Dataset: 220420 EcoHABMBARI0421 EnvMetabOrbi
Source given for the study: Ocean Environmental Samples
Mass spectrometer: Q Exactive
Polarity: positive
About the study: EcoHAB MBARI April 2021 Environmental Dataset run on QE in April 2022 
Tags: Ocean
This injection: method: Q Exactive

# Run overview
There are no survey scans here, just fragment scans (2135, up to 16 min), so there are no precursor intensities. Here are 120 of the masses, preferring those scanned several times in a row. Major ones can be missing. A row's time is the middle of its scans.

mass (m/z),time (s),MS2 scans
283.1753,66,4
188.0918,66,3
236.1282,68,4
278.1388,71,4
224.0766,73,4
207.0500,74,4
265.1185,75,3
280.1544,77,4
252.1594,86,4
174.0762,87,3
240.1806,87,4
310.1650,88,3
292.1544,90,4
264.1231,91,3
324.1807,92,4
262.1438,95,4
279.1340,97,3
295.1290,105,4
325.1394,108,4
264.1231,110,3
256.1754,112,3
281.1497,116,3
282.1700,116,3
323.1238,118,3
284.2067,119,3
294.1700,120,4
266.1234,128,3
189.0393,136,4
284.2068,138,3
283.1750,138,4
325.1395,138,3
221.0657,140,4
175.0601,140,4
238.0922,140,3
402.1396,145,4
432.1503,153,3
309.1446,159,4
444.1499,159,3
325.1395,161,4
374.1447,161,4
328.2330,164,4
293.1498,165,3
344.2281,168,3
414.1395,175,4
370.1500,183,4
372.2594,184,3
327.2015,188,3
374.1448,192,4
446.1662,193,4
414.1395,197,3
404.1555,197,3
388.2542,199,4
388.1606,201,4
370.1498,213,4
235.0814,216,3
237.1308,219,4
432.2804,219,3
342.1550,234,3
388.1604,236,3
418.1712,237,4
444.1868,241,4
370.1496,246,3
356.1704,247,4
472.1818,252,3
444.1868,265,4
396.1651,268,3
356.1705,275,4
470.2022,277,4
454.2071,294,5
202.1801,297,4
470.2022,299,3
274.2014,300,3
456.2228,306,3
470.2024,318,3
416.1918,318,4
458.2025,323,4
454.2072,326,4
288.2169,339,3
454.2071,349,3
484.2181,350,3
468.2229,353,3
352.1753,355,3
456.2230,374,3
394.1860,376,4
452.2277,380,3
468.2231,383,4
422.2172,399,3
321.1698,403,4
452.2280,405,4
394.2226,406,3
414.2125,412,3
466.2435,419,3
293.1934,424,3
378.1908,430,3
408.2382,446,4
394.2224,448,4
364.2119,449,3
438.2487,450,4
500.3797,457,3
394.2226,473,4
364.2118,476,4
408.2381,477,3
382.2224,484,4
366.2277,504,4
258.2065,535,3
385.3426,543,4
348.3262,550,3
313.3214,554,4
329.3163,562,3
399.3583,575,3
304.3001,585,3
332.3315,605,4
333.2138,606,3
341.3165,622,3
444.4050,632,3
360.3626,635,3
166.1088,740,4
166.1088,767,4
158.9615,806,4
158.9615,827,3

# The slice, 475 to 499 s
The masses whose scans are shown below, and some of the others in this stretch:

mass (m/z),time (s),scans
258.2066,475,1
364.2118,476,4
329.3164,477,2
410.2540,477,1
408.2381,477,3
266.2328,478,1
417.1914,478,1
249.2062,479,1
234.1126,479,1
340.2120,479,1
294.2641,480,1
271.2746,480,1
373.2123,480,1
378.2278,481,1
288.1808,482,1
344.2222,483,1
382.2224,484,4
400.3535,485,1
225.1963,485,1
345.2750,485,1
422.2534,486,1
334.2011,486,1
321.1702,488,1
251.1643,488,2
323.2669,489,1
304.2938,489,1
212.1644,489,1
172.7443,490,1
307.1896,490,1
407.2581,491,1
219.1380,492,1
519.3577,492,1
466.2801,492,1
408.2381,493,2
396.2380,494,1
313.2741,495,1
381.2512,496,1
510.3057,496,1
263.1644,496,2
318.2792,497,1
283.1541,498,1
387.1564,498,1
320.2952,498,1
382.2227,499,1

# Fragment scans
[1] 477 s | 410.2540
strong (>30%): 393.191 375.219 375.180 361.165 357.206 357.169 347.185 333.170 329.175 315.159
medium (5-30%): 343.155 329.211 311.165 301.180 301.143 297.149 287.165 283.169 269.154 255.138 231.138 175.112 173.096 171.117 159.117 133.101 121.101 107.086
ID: C22H36NO6+; most likely C22H32O6 as [M+NH4]+. No structure assigned.
Annotated peaks: 357.206 C22H29O4+ loss of 2 H2O + NH3 | 347.185 C20H27O5+ | 333.170 C19H25O5+ | 329.211 C21H29O3+ | 329.175 C20H25O4+ | 315.159 C19H23O4+ | 311.165 C20H23O3+ | 301.180 C19H25O3+ | 297.149 C19H21O3+ | 283.169 C19H23O2+ | 231.138 C15H19O2+ | 175.112 C12H15O+ | 173.096 C12H13O+ | 171.117 C13H15+ | 159.117 C12H15+ | 133.101 C10H13+ | 121.101 C9H13+ | 107.086 C8H11+

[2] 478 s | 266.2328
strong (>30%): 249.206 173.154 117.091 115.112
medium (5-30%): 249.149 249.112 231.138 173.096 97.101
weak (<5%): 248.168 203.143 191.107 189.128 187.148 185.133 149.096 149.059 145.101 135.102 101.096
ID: Tentatively Tri(propylene glycol) butyl ether, CCCCOCC(C)OCC(C)OCC(C)O (C13H28O4, [M+NH4]+). Likely class: Organooxygen compounds.
Chance of each structure for C13H28O4 [M+NH4]+: Tri(propylene glycol) butyl ether, CCCCOCC(C)OCC(C)OCC(C)O (69%) | 3-[3-(3-butoxypropoxy)propoxy]propan-1-ol, CCCCOCCCOCCCOCCCO (8%) | other (23%)
Annotated peaks: 249.206 C13H29O4+ loss of NH3 | 173.154 C10H21O2+ | 117.091 C6H13O2+ | 115.112 C7H15O+ | 101.096 C6H13O+ | 97.101 C7H13+

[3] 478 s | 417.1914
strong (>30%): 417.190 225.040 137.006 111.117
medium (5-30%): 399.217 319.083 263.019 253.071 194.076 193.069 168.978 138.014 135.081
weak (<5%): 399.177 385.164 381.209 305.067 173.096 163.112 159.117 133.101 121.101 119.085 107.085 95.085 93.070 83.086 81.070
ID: Small ions: 163.112 C11H15O+, 159.117 C12H15+, 135.081 C9H11O+, 133.101 C10H13+, 121.101 C9H13+, 119.085 C9H11+, 111.117 C8H15+, 107.085 C8H11+, 95.085 C7H11+, 93.070 C7H9+, 83.086 C6H11+, 81.070 C6H9+. No formula scored well. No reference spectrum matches.

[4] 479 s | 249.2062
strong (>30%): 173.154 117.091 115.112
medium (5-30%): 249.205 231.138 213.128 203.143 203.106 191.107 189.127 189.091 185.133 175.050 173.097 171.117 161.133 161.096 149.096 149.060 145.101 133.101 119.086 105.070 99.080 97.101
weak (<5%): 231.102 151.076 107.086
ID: Comes out with scan 2, and together they fit one molecule, C13H28O4, as [M+NH4]+ there and [M+H]+ here. That would make the ion C13H29O4+.
Annotated peaks: 249.205 C13H29O4+ precursor | 173.154 C10H21O2+ loss of C3H8O2 | 161.133 C12H17+ | 133.101 C10H13+ | 119.086 C9H11+ | 117.091 C6H13O2+ | 115.112 C7H15O+ | 107.086 C8H11+ | 105.070 C8H9+ | 99.080 C6H11O+ | 97.101 C7H13+

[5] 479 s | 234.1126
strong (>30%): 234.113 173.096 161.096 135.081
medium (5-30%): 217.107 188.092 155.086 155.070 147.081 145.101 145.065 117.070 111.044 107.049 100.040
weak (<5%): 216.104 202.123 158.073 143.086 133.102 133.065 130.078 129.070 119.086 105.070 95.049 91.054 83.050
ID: The ion is C13H16NO3+. Likely class: Phenol ethers.
Annotated peaks: 234.113 C13H16NO3+ precursor | 173.096 C12H13O+ loss of CH3NO2 | 161.096 C11H13O+ loss of C2H3NO2 | 155.086 C12H11+ loss of CH5NO3 | 155.070 C8H11O3+ loss of C5H5N | 147.081 C10H11O+ loss of C3H5NO2 | 145.101 C11H13+ loss of C2H3NO3 | 145.065 C10H9O+ loss of C3H7NO2 | 143.086 C11H11+ loss of C2H5NO3 | 135.081 C9H11O+ loss of C4H5NO2 | 133.065 C9H9O+ | 117.070 C9H9+ | 111.044 C6H7O2+ | 107.049 C7H7O+ | 100.040 C4H6NO2+

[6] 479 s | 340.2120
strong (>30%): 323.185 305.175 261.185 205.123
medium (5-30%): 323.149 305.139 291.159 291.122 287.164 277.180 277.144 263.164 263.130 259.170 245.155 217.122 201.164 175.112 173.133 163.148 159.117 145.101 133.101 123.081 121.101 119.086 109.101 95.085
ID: C18H30NO5+; most likely C18H26O5 as [M+NH4]+. No structure assigned.
Annotated peaks: 323.185 C18H27O5+ loss of NH3 | 305.175 C18H25O4+ loss of H2O + NH3 | 291.159 C17H23O4+ | 287.164 C18H23O3+ loss of 2 H2O + NH3 | 277.180 C17H25O3+ loss of CH5NO2 | 277.144 C16H21O4+ | 263.164 C16H23O3+ loss of C2H7NO2 | 261.185 C17H25O2+ loss of CH5NO3 | 259.170 C17H23O2+ | 245.155 C16H21O2+ | 205.123 C13H17O2+ | 201.164 C15H21+ | 175.112 C12H15O+ | 173.133 C13H17+ | 163.148 C12H19+ | 159.117 C12H15+ | 145.101 C11H13+ | 133.101 C10H13+ | 123.081 C8H11O+ | 121.101 C9H13+ | 119.086 C9H11+ | 109.101 C8H13+ | 95.085 C7H11+

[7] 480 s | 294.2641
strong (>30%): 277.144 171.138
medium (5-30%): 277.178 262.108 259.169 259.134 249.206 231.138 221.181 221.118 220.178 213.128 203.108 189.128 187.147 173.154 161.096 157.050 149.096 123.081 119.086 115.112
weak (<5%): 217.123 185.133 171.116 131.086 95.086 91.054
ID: Neutral losses: C2H7N to 249.206. No formula scored well. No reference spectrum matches.

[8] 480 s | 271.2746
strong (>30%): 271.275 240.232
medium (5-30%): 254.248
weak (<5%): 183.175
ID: [M+H]+ of C16H34N2O; a weak lead is N-[3-(methylamino)propyl]dodecanamide, CCCCCCCCCCCC(=O)NCCCNC or something close to it.
Annotated peaks: 271.275 C16H35N2O+ precursor | 254.248 C16H32NO+ loss of NH3 | 240.232 C15H30NO+ loss of CH5N

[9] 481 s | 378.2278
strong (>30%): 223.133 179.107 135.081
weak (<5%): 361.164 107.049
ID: The ion is C21H32NO5+. Likely class: Benzene and substituted derivatives.
Annotated peaks: 223.133 C13H19O3+ | 179.107 C11H15O2+ | 135.081 C9H11O+

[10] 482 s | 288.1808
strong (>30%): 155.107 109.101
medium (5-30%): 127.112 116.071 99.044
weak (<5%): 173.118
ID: The ion is C14H26NO5+.
Annotated peaks: 155.107 C9H15O2+ | 127.112 C8H15O+ | 109.101 C8H13+ | 99.044 C5H7O2+

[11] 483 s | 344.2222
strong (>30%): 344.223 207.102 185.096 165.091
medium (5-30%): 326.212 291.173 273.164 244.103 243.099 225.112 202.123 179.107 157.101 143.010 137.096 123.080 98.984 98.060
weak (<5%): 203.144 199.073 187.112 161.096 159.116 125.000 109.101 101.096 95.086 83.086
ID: The ion is C21H30NO3+.
Annotated peaks: 344.223 C21H30NO3+ precursor | 326.212 C21H28NO2+ loss of H2O | 273.164 C21H21+ | 207.102 C12H15O3+ | 203.144 C14H19O+ | 202.123 C13H16NO+ | 187.112 C13H15O+ | 185.096 C13H13O+ | 179.107 C11H15O2+ | 165.091 C10H13O2+ | 161.096 C11H13O+ | 159.116 C12H15+ | 157.101 C12H13+ | 137.096 C9H13O+ | 123.080 C8H11O+ | 109.101 C8H13+ | 101.096 C6H13O+ | 98.060 C5H8NO+ | 95.086 C7H11+ | 83.086 C6H11+

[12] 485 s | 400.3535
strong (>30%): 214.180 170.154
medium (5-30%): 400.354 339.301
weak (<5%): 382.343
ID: C22H46N3O3+; most likely C22H45N3O3 as [M+H]+. No structure assigned.
Chance of each structure for C22H45N3O3 [M+H]+: CCCCCCCC(=O)NCCN(CCO)CCNC(=O)CCCCCCC (21%) | CCCCCCCC(=O)NCCNCCN(CCO)C(=O)CCCCCCC (in silico) (3%) | other (76%)
Annotated peaks: 400.354 C22H46N3O3+ precursor | 339.301 C20H39N2O2+ loss of C2H7NO | 214.180 C12H24NO2+ | 170.154 C10H20NO+

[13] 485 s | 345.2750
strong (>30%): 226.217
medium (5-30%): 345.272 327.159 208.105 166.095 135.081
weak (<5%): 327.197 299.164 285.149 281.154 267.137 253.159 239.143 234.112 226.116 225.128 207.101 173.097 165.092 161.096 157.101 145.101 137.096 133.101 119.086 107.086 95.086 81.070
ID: C18H37N2O4+; most likely C18H36N2O4 as [M+H]+. No structure assigned.
Chance of each structure for C18H36N2O4 [M+H]+: CCCCCCCCCCCC(=O)NCCN(CCO)CC(=O)O (35%) | other (65%)
Annotated peaks: 345.272 C18H37N2O4+ precursor | 226.217 C14H28NO+ | 165.092 C10H13O2+ | 135.081 C9H11O+ | 119.086 C9H11+ | 95.086 C7H11+

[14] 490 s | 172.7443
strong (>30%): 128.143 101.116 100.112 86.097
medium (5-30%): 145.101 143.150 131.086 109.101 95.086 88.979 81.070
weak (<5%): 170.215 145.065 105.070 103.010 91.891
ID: No formula scored well. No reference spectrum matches.

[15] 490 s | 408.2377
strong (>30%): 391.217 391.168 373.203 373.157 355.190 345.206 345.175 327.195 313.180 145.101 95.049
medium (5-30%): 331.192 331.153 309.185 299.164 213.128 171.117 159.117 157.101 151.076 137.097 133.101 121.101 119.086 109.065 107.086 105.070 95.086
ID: C22H34NO6+; most likely C22H30O6 as [M+NH4]+. No structure assigned.
Annotated peaks: 355.190 C22H27O4+ loss of 2 H2O + NH3 | 345.206 C21H29O4+ loss of CH5NO2 | 331.192 C20H27O4+ loss of C2H7NO2 | 331.153 C19H23O5+ | 327.195 C21H27O3+ | 313.180 C20H25O3+ | 309.185 C21H25O2+ | 299.164 C19H23O3+ | 213.128 C15H17O+ | 171.117 C13H15+ | 159.117 C12H15+ | 157.101 C12H13+ | 151.076 C9H11O2+ | 145.101 C11H13+ | 137.097 C9H13O+ | 133.101 C10H13+ | 121.101 C9H13+ | 119.086 C9H11+ | 109.065 C7H9O+ | 107.086 C8H11+ | 105.070 C8H9+ | 95.086 C7H11+ | 95.049 C6H7O+

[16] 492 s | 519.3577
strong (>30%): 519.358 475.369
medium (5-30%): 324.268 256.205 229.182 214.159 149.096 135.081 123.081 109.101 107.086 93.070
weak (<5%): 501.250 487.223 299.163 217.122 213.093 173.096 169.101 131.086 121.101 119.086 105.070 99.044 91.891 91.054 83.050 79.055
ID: Tentative composition C33H47N2O3+. A better scan would help confirm this.
Annotated peaks: 519.358 C33H47N2O3+ precursor | 475.369 C32H47N2O+ loss of CO2 | 324.268 C23H34N+ | 229.182 C16H23N+• | 217.122 C14H17O2+ | 214.159 C15H20N+ | 173.096 C12H13O+ | 169.101 C13H13+ | 149.096 C10H13O+ | 135.081 C9H11O+ | 131.086 C10H11+ | 123.081 C8H11O+ | 121.101 C9H13+ | 119.086 C9H11+ | 109.101 C8H13+ | 107.086 C8H11+ | 99.044 C5H7O2+ | 93.070 C7H9+ | 91.054 C7H7+ | 79.055 C6H7+

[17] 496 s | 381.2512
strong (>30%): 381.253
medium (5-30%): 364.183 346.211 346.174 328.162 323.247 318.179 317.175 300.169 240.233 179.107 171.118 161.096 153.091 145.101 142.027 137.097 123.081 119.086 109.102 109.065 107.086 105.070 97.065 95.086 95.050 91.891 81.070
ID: Neutral losses: C2H8NO4P to 240.233. Small ions: 171.118 C13H15+, 145.101 C11H13+, 123.081 C8H11O+, 119.086 C9H11+, 109.102 C8H13+, 109.065 C7H9O+, 107.086 C8H11+, 105.070 C8H9+, 97.065 C6H9O+, 95.086 C7H11+, 95.050 C6H7O+, 81.070 C6H9+. No formula scored well. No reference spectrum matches.

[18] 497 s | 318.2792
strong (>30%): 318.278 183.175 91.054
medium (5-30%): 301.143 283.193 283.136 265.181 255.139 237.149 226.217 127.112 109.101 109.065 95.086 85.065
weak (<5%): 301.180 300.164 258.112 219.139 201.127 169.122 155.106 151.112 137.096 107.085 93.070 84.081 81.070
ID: C21H36NO+; most likely C21H36NO as [M]+. No structure assigned.
Chance of each structure for C21H36NO [M]+: CCCCCCCC(=O)CCCC[N+](C)(C)Cc1ccccc1 (in silico) (19%) | other (81%)
Annotated peaks: 318.278 C21H36NO+ precursor | 226.217 C14H28NO+ loss of C7H8 | 183.175 C12H23O+ | 137.096 C9H13O+ | 127.112 C8H15O+ | 109.101 C8H13+ | 109.065 C7H9O+ | 95.086 C7H11+ | 91.054 C7H7+ | 85.065 C5H9O+ | 84.081 C5H10N+ | 81.070 C6H9+

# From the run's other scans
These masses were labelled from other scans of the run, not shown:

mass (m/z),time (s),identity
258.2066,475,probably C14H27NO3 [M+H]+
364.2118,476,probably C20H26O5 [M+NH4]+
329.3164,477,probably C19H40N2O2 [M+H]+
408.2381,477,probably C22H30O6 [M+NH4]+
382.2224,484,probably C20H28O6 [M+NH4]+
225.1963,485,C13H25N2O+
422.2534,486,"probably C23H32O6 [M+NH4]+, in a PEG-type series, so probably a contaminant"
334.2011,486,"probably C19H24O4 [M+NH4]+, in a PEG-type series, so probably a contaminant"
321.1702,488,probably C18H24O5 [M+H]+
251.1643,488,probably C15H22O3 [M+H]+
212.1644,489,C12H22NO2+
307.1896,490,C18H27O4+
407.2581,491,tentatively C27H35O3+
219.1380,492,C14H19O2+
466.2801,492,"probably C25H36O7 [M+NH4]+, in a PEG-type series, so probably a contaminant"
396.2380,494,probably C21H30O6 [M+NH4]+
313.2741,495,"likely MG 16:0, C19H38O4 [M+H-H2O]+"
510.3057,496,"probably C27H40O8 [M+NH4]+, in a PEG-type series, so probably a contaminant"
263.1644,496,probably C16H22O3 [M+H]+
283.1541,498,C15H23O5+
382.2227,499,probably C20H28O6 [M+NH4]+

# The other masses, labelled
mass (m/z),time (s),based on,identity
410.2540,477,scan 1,probably C22H32O6 [M+NH4]+
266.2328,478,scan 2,"tentatively Tri(propylene glycol) butyl ether, C13H28O4 [M+NH4]+, usually a lab contaminant"
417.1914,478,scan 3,not assigned
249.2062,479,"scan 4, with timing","probably [M+H]+ of the molecule that gives 266.2328 (tentatively Tri(propylene glycol) butyl ether), usually a lab contaminant"
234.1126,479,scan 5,C13H16NO3+
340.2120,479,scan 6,probably C18H26O5 [M+NH4]+
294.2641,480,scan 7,not assigned
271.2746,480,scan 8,"tentatively N-[3-(methylamino)propyl]dodecanamide or an isomer, C16H34N2O [M+H]+, usually a lab contaminant"
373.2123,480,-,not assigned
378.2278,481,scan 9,"C21H32NO5+, in a PEG-type series, so probably a contaminant"
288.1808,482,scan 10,C14H26NO5+
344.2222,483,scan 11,C21H30NO3+
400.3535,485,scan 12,probably C22H45N3O3 [M+H]+
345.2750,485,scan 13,probably C18H36N2O4 [M+H]+
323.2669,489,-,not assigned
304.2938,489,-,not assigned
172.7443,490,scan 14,not assigned
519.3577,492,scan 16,tentatively C33H47N2O3+
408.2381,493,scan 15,probably C22H30O6 [M+NH4]+
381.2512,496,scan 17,not assigned
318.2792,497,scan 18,probably C21H36NO [M]+
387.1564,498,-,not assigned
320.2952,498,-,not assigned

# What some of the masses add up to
- At 478 s, 2 masses probably come from one molecule, tentatively Tri(propylene glycol) butyl ether (C13H28O4), usually a lab contaminant: 266.2328 [M+NH4]+ and 249.2062 [M+H]+.